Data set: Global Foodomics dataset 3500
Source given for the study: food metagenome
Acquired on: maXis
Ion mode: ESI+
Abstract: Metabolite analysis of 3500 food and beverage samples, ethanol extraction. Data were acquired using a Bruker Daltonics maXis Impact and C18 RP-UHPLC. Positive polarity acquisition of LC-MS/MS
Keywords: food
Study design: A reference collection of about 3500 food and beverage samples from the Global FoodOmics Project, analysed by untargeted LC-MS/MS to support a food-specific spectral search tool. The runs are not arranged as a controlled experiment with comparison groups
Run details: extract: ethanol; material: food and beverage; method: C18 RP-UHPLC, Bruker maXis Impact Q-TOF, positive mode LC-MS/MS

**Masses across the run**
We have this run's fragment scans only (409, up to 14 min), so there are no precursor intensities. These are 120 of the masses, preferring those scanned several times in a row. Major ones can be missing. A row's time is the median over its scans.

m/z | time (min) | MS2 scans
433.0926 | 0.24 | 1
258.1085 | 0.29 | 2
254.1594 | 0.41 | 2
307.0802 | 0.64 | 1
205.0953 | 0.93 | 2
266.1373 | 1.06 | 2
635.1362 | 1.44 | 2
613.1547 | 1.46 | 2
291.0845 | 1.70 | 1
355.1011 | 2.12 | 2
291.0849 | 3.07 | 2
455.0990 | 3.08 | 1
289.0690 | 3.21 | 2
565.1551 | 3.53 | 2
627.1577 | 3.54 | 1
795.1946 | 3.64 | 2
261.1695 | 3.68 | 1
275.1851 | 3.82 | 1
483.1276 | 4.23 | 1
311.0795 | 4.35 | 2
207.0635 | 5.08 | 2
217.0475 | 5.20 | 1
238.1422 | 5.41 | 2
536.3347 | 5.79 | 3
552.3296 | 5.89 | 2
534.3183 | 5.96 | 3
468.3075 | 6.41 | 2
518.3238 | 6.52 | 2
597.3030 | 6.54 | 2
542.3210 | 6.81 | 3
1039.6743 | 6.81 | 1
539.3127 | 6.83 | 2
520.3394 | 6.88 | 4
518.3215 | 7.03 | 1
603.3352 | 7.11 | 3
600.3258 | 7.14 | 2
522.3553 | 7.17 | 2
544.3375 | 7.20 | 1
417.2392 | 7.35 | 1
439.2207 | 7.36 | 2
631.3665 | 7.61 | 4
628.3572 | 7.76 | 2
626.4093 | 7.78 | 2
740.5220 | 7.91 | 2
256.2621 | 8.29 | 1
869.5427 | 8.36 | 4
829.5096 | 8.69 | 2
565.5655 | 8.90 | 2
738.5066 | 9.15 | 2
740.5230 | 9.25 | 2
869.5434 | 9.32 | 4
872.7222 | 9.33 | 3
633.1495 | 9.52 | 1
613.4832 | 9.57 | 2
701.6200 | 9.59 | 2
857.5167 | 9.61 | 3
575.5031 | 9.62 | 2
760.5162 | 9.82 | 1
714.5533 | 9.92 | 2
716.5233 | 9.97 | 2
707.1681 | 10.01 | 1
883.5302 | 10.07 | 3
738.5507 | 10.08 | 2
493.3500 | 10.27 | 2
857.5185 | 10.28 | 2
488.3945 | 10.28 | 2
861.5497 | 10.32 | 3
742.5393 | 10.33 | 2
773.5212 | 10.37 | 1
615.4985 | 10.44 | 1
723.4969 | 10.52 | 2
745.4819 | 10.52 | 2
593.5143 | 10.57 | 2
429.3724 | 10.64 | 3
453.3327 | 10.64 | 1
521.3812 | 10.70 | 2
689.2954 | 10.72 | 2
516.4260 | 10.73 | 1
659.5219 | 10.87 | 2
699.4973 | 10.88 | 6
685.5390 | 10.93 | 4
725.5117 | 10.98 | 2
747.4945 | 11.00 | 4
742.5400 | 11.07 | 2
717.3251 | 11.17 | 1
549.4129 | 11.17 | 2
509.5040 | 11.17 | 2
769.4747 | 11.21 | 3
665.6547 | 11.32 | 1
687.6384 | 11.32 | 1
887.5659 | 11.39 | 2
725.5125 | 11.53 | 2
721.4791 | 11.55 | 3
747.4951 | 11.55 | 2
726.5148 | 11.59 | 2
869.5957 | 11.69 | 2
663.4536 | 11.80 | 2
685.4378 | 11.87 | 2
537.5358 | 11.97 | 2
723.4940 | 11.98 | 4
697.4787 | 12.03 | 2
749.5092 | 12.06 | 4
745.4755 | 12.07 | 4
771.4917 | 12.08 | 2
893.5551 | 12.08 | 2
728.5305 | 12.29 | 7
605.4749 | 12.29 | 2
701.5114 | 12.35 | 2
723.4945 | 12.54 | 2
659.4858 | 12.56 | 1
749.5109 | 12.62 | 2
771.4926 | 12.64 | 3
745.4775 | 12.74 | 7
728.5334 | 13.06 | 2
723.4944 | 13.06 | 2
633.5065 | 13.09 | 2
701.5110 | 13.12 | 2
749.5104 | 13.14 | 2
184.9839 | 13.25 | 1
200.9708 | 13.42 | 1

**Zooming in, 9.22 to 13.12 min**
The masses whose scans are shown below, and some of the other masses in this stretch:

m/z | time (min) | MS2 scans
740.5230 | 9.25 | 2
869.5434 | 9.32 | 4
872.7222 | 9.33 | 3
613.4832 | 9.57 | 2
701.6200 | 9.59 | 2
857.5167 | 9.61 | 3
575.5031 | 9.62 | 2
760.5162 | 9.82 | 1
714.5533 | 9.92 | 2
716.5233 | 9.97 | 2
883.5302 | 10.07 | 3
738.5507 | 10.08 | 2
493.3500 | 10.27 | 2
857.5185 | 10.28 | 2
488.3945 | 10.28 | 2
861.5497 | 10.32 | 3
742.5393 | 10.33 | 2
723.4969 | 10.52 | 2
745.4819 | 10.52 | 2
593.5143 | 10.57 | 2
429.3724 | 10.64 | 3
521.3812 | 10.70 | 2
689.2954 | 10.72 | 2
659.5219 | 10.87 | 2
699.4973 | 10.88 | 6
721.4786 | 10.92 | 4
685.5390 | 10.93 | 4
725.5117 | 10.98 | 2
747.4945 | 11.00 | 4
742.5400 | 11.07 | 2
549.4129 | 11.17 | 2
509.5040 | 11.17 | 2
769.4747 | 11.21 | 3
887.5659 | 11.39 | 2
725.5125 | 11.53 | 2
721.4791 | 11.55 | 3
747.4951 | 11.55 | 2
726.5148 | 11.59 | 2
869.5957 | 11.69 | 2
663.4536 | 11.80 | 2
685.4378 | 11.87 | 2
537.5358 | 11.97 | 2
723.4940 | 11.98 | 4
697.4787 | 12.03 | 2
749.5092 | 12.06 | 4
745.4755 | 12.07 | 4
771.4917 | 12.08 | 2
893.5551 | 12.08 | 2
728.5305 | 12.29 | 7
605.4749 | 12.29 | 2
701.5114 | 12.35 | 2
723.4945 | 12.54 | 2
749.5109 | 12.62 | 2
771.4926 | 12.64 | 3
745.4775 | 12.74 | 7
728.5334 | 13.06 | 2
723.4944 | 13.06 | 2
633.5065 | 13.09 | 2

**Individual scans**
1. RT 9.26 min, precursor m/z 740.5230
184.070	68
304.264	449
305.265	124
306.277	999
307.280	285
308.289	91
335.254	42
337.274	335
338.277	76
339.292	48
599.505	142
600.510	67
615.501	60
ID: Ion formula C41H75NO8P+; adduct and structure open. Class: Glycerophospholipids.
Fragment ions: 615.501: C36H72O5P+; 335.254: C21H35O3+; 308.289: C20H38NO+; 306.277: C20H36NO+; 184.070: C5H15NO4P+

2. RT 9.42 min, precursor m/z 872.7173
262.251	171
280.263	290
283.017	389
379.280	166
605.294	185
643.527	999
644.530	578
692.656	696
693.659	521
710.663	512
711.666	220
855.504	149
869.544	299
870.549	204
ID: Ion C50H98NO10+, likely [M+H]+ of C50H97NO10; structure open. Class: Sphingolipids.
Fragment ions: 710.663: C44H88NO5+; 379.280: C23H39O4+; 280.263: C18H34NO+; 262.251: C18H32N+

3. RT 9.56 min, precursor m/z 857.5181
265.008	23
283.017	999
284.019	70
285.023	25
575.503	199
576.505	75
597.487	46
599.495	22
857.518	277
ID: Ion C43H79NaO13P+, likely [M+Na]+ of C43H79O13P; structure open. Class: Glycerophospholipids.
Fragment ions: 575.503: C37H67O4+

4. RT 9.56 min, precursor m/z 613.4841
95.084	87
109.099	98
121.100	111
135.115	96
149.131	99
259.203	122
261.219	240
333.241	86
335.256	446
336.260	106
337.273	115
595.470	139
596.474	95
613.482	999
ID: Ion C39H65O5+, likely [M+H]+ of C39H64O5; structure open. Class: Glycerolipids.
Fragment ions: 613.482: C39H65O5+ (precursor); 595.470: C39H63O4+ (loss of H2O); 337.273: C21H37O3+; 335.256: C21H35O3+; 333.241: C21H33O3+; 261.219: C18H29O+; 259.203: C18H27O+; 149.131: C11H17+; 135.115: C10H15+; 121.100: C9H13+; 109.099: C8H13+; 95.084: C7H11+

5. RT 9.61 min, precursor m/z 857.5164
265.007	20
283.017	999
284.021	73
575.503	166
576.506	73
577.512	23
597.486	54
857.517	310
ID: Ion C43H79NaO13P+, likely [M+Na]+ of C43H79O13P; structure open. Class: Glycerophospholipids.
Fragment ions: 857.517: C43H79NaO13P+ (precursor); 575.503: C37H67O4+

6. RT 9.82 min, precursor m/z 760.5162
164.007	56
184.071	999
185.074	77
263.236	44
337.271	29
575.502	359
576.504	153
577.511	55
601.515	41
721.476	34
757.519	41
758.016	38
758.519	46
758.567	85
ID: Ion C40H75NO10P+, likely [M+H]+ of C40H74NO10P; structure open. Class: Glycerophospholipids.
Fragment ions: 601.515: C39H69O4+; 575.502: C37H67O4+; 263.236: C18H31O+; 184.071: C5H15NO4P+

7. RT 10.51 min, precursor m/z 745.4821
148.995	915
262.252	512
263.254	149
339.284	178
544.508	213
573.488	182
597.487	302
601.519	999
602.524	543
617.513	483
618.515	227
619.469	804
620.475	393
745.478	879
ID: Best ion formula, uncertain: C41H71NaO8P+. This scan alone may not settle the call.
Fragment ions: 745.478: C41H71NaO8P+ (precursor); 617.513: C39H69O5+; 601.519: C39H69O4+; 573.488: C37H65O4+; 148.995: C2H7NaO4P+
Ranked candidates for C41H71O8P [M+Na]+: CCC=CCC=CCC=CCCCCCCCC(=O)OC(COC(=O)CCCCCCCC=CCC=CCCCCC)COP(=O)(O)OCC: 26%; not listed: 74%

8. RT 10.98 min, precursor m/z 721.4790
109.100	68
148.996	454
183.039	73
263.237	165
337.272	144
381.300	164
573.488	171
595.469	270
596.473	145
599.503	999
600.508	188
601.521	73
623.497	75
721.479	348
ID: Best ion formula, uncertain: C39H71NaO8P+.
Fragment ions: 721.479: C39H71NaO8P+ (precursor); 623.497: C39H68NaO4+ (loss of H3PO4); 573.488: C37H65O4+; 381.300: C23H41O4+; 263.237: C18H31O+; 148.996: C2H7NaO4P+; 109.100: C8H13+

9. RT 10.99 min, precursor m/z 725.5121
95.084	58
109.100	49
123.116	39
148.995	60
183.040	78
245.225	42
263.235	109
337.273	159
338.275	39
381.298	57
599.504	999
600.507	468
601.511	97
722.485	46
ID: Ion formula C41H74O8P+; adduct and structure open.

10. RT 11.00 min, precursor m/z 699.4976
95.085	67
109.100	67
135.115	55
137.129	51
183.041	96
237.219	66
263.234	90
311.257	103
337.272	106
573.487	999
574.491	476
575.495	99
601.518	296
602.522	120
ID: Ion C39H72O8P+, likely [M+H]+ of C39H71O8P; structure open. Class: Glycerophospholipids.
Fragment ions: 601.518: C39H69O4+ (loss of H3PO4); 573.487: C37H65O4+; 337.272: C21H37O3+; 311.257: C19H35O3+; 263.234: C18H31O+; 237.219: C16H29O+; 135.115: C10H15+; 109.100: C8H13+; 95.085: C7H11+

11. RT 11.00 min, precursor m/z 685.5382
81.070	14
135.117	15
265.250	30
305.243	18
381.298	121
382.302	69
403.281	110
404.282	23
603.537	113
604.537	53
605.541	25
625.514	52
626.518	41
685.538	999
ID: Best ion formula, uncertain: C41H74NaO6+.
Fragment ions: 685.538: C41H74NaO6+ (precursor); 381.298: C23H41O4+; 135.117: C10H15+; 81.070: C6H9+

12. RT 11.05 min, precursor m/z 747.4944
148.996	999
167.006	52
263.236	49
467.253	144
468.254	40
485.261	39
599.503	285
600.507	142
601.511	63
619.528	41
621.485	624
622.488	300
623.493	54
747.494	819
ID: Tentatively CCCCCC=CCC=CCCCCCCCC(=O)OCC(COP(=O)(O)OCC)OC(=O)CCCCCCCC=CCC=CCCCCC or a related isomer (C41H73O8P, [M+Na]+). Class: Glycerophospholipids.
Fragment ions: 747.494: C41H73NaO8P+ (precursor); 599.503: C39H67O4+; 263.236: C18H31O+; 167.006: C2H9NaO5P+; 148.996: C2H7NaO4P+

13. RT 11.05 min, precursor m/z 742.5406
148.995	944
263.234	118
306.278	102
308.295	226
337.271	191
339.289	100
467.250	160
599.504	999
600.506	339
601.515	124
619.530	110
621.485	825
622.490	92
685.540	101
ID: Elutes with scan 12, and the two masses fit one molecule, C41H73O8P, as [M+Na]+ there and [M+NH4]+ here. The ion is then C41H77NO8P+.

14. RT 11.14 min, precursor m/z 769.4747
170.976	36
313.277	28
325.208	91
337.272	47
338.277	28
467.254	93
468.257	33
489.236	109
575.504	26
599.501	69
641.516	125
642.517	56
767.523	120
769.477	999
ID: Best ion formula, uncertain: C43H71NaO8P+. Another ion of the same compound would help confirm this.

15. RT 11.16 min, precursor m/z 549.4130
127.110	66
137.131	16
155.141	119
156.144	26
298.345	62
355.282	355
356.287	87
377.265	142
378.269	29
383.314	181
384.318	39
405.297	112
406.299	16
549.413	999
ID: Ion C31H58NaO6+, likely [M+Na]+ of C31H58O6; structure open. Class: Glycerolipids. This scan alone may not settle the call.
Fragment ions: 549.413: C31H58NaO6+ (precursor); 405.297: C23H42NaO4+; 383.314: C23H43O4+; 377.265: C21H38NaO4+; 155.141: C10H19O+; 137.131: C10H17+; 127.110: C8H15O+

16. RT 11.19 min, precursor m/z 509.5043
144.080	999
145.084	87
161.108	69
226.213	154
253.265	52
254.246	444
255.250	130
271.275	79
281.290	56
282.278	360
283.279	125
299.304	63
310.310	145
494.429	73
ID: Ion formula C32H65N2O2+; adduct and structure open. This scan alone may not settle the call.

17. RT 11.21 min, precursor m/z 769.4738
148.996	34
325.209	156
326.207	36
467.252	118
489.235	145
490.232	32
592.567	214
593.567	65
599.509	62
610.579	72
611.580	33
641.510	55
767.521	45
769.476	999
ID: Best ion formula, uncertain: C43H71NaO8P+. Another ion of the same compound would help confirm this.
Fragment ions: 769.476: C43H71NaO8P+ (precursor); 599.509: C41H68NaO+; 148.996: C2H7NaO4P+

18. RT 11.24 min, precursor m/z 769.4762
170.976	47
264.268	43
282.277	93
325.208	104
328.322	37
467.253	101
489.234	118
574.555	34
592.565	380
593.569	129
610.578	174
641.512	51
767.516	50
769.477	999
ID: Best ion formula, uncertain: C43H71NaO8P+. Another ion of the same compound would help confirm this.

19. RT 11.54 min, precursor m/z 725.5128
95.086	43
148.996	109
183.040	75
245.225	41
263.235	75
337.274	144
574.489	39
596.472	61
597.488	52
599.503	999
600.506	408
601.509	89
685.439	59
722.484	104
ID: Ion C41H74O8P+, likely [M+H]+ of C41H73O8P; structure open.
Fragment ions: 337.274: C21H37O3+; 263.235: C18H31O+; 245.225: C18H29+; 183.040: C5H12O5P+; 95.086: C7H11+

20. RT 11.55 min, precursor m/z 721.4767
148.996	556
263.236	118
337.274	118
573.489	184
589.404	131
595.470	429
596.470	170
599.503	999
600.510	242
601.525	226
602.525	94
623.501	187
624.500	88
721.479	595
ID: Best ion formula, uncertain: C39H71NaO8P+.
Fragment ions: 721.479: C39H71NaO8P+ (precursor); 623.501: C39H68NaO4+ (loss of H3PO4); 337.274: C21H37O3+; 263.236: C18H31O+; 148.996: C2H7NaO4P+

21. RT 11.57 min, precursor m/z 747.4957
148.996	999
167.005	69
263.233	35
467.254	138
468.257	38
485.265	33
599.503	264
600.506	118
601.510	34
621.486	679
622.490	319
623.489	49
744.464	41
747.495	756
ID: Elutes with scan 19, and the two masses fit one molecule, C41H73O8P, as [M+H]+ there and [M+Na]+ here. Tentatively CCCCCC=CCC=CCCCCCCCC(=O)OCC(COP(=O)(O)OCC)OC(=O)CCCCCCCC=CCC=CCCCCC or a related isomer (C41H73O8P, [M+Na]+). Class: Glycerophospholipids.
Fragment ions: 747.495: C41H73NaO8P+ (precursor); 599.503: C39H67O4+; 167.005: C2H9NaO5P+; 148.996: C2H7NaO4P+

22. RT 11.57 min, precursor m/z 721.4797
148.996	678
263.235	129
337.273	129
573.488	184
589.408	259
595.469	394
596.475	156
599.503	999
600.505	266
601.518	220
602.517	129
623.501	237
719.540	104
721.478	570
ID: Best ion formula, uncertain: C39H71NaO8P+.
Fragment ions: 721.478: C39H71NaO8P+ (precursor); 623.501: C39H68NaO4+ (loss of H3PO4); 573.488: C37H65O4+; 337.273: C21H37O3+; 148.996: C2H7NaO4P+

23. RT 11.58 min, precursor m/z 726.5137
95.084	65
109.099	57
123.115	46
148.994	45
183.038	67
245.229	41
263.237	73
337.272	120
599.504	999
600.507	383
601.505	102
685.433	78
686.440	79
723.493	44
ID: Best ion formula, uncertain: C41H74O8P+. The selected precursor is its M+1 isotope peak.

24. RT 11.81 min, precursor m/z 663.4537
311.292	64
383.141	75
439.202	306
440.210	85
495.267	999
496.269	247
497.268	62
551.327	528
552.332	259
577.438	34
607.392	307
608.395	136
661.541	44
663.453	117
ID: Putatively Tris(2,4-di-tert-butylphenyl)phosphate (C42H63O4P, [M+H]+): CC(C)(C)c1ccc(OP(=O)(Oc2ccc(C(C)(C)C)cc2C(C)(C)C)Oc2ccc(C(C)(C)C)cc2C(C)(C)C)c(C(C)(C)C)c1. Class: Organic acids and derivatives > Organic phosphoric acids and derivatives.
Fragment ions: 663.453: C42H64O4P+ (precursor); 607.392: C38H56O4P+ (loss of C4H8); 551.327: C34H48O4P+; 495.267: C30H40O4P+; 439.202: C26H32O4P+; 383.141: C22H24O4P+

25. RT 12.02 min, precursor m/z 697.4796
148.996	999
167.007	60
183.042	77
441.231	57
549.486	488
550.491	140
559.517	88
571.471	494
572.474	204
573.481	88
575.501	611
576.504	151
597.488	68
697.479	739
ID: CCCCCCC=CCCCCCCCC(=O)OC(COC(=O)CCCCCCCCCCCCCCC)COP(=O)(O)OCC or a close isomer (C37H71O8P, [M+Na]+). Class: Glycerophospholipids.
Fragment ions: 697.479: C37H71NaO8P+ (precursor); 575.501: C35H68NaO4+; 573.481: C35H66NaO4+; 441.231: C21H39NaO6P+; 167.007: C2H9NaO5P+; 148.996: C2H7NaO4P+
Ranked candidates for C37H71O8P [M+Na]+: CCCCCCC=CCCCCCCCC(=O)OC(COC(=O)CCCCCCCCCCCCCCC)COP(=O)(O)OCC: 40%; CCCCCCCCC=CCCCCCCCC(=O)OC(COC(=O)CCCCCCCCCCCCC)COP(=O)(O)OCC: 6%; CCCCC=CCCCCCCCC(=O)OC(COC(=O)CCCCCCCCCCCCCCCCC)COP(=O)(O)OCC: 5%; CCCCCC=CCCCCCCCC(=O)OC(COC(=O)CCCCCCCCCCCCCCCC)COP(=O)(O)OCC: 3%; not listed: 46%

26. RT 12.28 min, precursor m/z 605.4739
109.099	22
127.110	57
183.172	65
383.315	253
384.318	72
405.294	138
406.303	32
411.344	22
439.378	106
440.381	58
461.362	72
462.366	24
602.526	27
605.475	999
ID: Ion C35H66NaO6+, likely [M+Na]+ of C35H66O6; structure open. Class: Glycerolipids.
Fragment ions: 605.475: C35H66NaO6+ (precursor); 439.378: C27H51O4+; 405.294: C23H42NaO4+; 383.315: C23H43O4+; 183.172: C12H23O+; 127.110: C8H15O+

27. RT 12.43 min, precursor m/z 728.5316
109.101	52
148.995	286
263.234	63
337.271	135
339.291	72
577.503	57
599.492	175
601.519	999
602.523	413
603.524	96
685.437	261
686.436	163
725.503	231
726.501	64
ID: Fragments with one fitting formula: 109.101 C8H13+.

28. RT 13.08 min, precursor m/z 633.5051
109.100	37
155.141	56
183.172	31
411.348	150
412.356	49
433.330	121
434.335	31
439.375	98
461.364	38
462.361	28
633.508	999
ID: Ion C37H70NaO6+, likely [M+Na]+ of C37H70O6; structure open. Class: Glycerolipids.
Fragment ions: 633.508: C37H70NaO6+ (precursor); 433.330: C25H46NaO4+; 411.348: C25H47O4+; 183.172: C12H23O+; 155.141: C10H19O+; 109.100: C8H13+

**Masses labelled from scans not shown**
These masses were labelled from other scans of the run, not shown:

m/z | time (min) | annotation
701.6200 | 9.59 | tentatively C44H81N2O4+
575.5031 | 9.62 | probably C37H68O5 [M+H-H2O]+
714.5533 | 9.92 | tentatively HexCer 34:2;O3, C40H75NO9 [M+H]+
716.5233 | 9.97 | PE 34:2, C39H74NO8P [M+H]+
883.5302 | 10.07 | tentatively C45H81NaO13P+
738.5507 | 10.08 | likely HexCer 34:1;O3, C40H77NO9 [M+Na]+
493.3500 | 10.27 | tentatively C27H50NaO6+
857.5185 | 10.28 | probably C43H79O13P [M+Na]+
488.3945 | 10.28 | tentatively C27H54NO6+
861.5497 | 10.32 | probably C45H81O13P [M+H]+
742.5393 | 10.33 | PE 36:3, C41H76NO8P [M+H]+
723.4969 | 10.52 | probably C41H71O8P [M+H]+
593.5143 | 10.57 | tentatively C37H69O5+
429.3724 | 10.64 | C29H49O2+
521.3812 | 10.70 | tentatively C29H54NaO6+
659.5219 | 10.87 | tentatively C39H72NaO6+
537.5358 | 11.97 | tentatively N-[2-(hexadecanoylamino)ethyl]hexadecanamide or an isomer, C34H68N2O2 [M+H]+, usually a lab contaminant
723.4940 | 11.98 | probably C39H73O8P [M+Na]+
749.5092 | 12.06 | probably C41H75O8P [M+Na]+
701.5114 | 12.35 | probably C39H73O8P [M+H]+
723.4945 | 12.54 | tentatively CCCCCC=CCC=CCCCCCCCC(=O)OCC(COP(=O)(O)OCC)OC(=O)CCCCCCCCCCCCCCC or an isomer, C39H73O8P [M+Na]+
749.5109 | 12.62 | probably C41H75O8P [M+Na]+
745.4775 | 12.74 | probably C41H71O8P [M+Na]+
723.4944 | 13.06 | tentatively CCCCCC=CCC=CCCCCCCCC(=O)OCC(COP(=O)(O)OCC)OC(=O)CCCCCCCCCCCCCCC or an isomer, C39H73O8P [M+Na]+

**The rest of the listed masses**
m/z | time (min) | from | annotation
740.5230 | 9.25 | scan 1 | C41H75NO8P+
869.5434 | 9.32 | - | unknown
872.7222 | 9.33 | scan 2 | probably C50H97NO10 [M+H]+
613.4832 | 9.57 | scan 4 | probably C39H64O5 [M+H]+
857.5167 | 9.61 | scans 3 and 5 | probably C43H79O13P [M+Na]+
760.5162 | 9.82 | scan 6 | probably C40H74NO10P [M+H]+
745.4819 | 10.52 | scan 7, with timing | probably [M+Na]+ of the molecule that gives 723.4969 (C41H71O8P)
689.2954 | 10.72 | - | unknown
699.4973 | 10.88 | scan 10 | probably C39H71O8P [M+H]+
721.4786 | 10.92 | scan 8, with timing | probably [M+Na]+ of the molecule that gives 699.4973 (C39H71O8P)
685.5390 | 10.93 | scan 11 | tentatively C41H74NaO6+
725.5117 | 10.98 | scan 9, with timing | probably [M+H]+ of the molecule that gives 747.4945 (C41H73O8P)
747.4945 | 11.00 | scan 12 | tentatively CCCCCC=CCC=CCCCCCCCC(=O)OCC(COP(=O)(O)OCC)OC(=O)CCCCCCCC=CCC=CCCCCC or an isomer, C41H73O8P [M+Na]+
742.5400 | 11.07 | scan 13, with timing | probably [M+NH4]+ of the molecule that gives 747.4945 (C41H73O8P)
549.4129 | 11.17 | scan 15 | probably C31H58O6 [M+Na]+
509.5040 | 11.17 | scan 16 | probably C32H65N2O2+
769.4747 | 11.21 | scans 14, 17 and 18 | tentatively C43H71NaO8P+
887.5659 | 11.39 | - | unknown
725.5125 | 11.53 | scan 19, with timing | probably [M+H]+ of the molecule that gives 747.4951 (C41H73O8P)
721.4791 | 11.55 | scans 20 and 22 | tentatively C39H71NaO8P+
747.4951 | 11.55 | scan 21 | tentatively CCCCCC=CCC=CCCCCCCCC(=O)OCC(COP(=O)(O)OCC)OC(=O)CCCCCCCC=CCC=CCCCCC or an isomer, C41H73O8P [M+Na]+
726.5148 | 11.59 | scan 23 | perhaps an isotope peak of C41H74O8P+
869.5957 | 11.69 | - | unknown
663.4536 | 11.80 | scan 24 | putatively Tris(2,4-di-tert-butylphenyl)phosphate, C42H63O4P [M+H]+, usually a lab contaminant
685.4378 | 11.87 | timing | probably [M+Na]+ of the molecule that gives 663.4536 (putatively Tris(2,4-di-tert-butylphenyl)phosphate), usually a lab contaminant
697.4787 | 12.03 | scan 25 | CCCCCCC=CCCCCCCCC(=O)OC(COC(=O)CCCCCCCCCCCCCCC)COP(=O)(O)OCC or an isomer, C37H71O8P [M+Na]+
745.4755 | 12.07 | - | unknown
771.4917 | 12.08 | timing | probably [M+2Na-H]+ of the molecule that gives 749.5092 (C41H75O8P)
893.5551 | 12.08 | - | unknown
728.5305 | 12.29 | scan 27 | unknown
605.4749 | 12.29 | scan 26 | probably C35H66O6 [M+Na]+
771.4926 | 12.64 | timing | probably [M+2Na-H]+ of the molecule that gives 749.5109 (C41H75O8P)
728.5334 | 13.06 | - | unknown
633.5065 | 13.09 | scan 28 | probably C37H70O6 [M+Na]+

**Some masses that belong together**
- At 10.52 min, 2 masses probably come from one molecule, C41H71O8P: 723.4969 [M+H]+ and 745.4819 [M+Na]+.
- At 10.88 min, 2 masses probably come from one molecule, C39H71O8P: 699.4973 [M+H]+ and 721.4786 [M+Na]+.
- At 11.00 min, 3 masses probably come from one molecule, tentatively CCCCCC=CCC=CCCCCCCCC(=O)OCC(COP(=O)(O)OCC)OC(=O)CCCCCCCC=CCC=CCCCCC or an isomer (C41H73O8P): 747.4945 [M+Na]+, 725.5117 [M+H]+ and 742.5400 [M+NH4]+.
- At 11.55 min, 2 masses probably come from one molecule, tentatively CCCCCC=CCC=CCCCCCCCC(=O)OCC(COP(=O)(O)OCC)OC(=O)CCCCCCCC=CCC=CCCCCC or an isomer (C41H73O8P): 747.4951 [M+Na]+ and 725.5125 [M+H]+.
- At 11.80 min, 2 masses probably come from one molecule, putatively Tris(2,4-di-tert-butylphenyl)phosphate (C42H63O4P), usually a lab contaminant: 663.4536 [M+H]+ and 685.4378 [M+Na]+.
- At 12.06 min, 2 masses probably come from one molecule, C41H75O8P: 749.5092 [M+Na]+ and 771.4917 [M+2Na-H]+.
- At 12.62 min, 2 masses probably come from one molecule, C41H75O8P: 749.5109 [M+Na]+ and 771.4926 [M+2Na-H]+.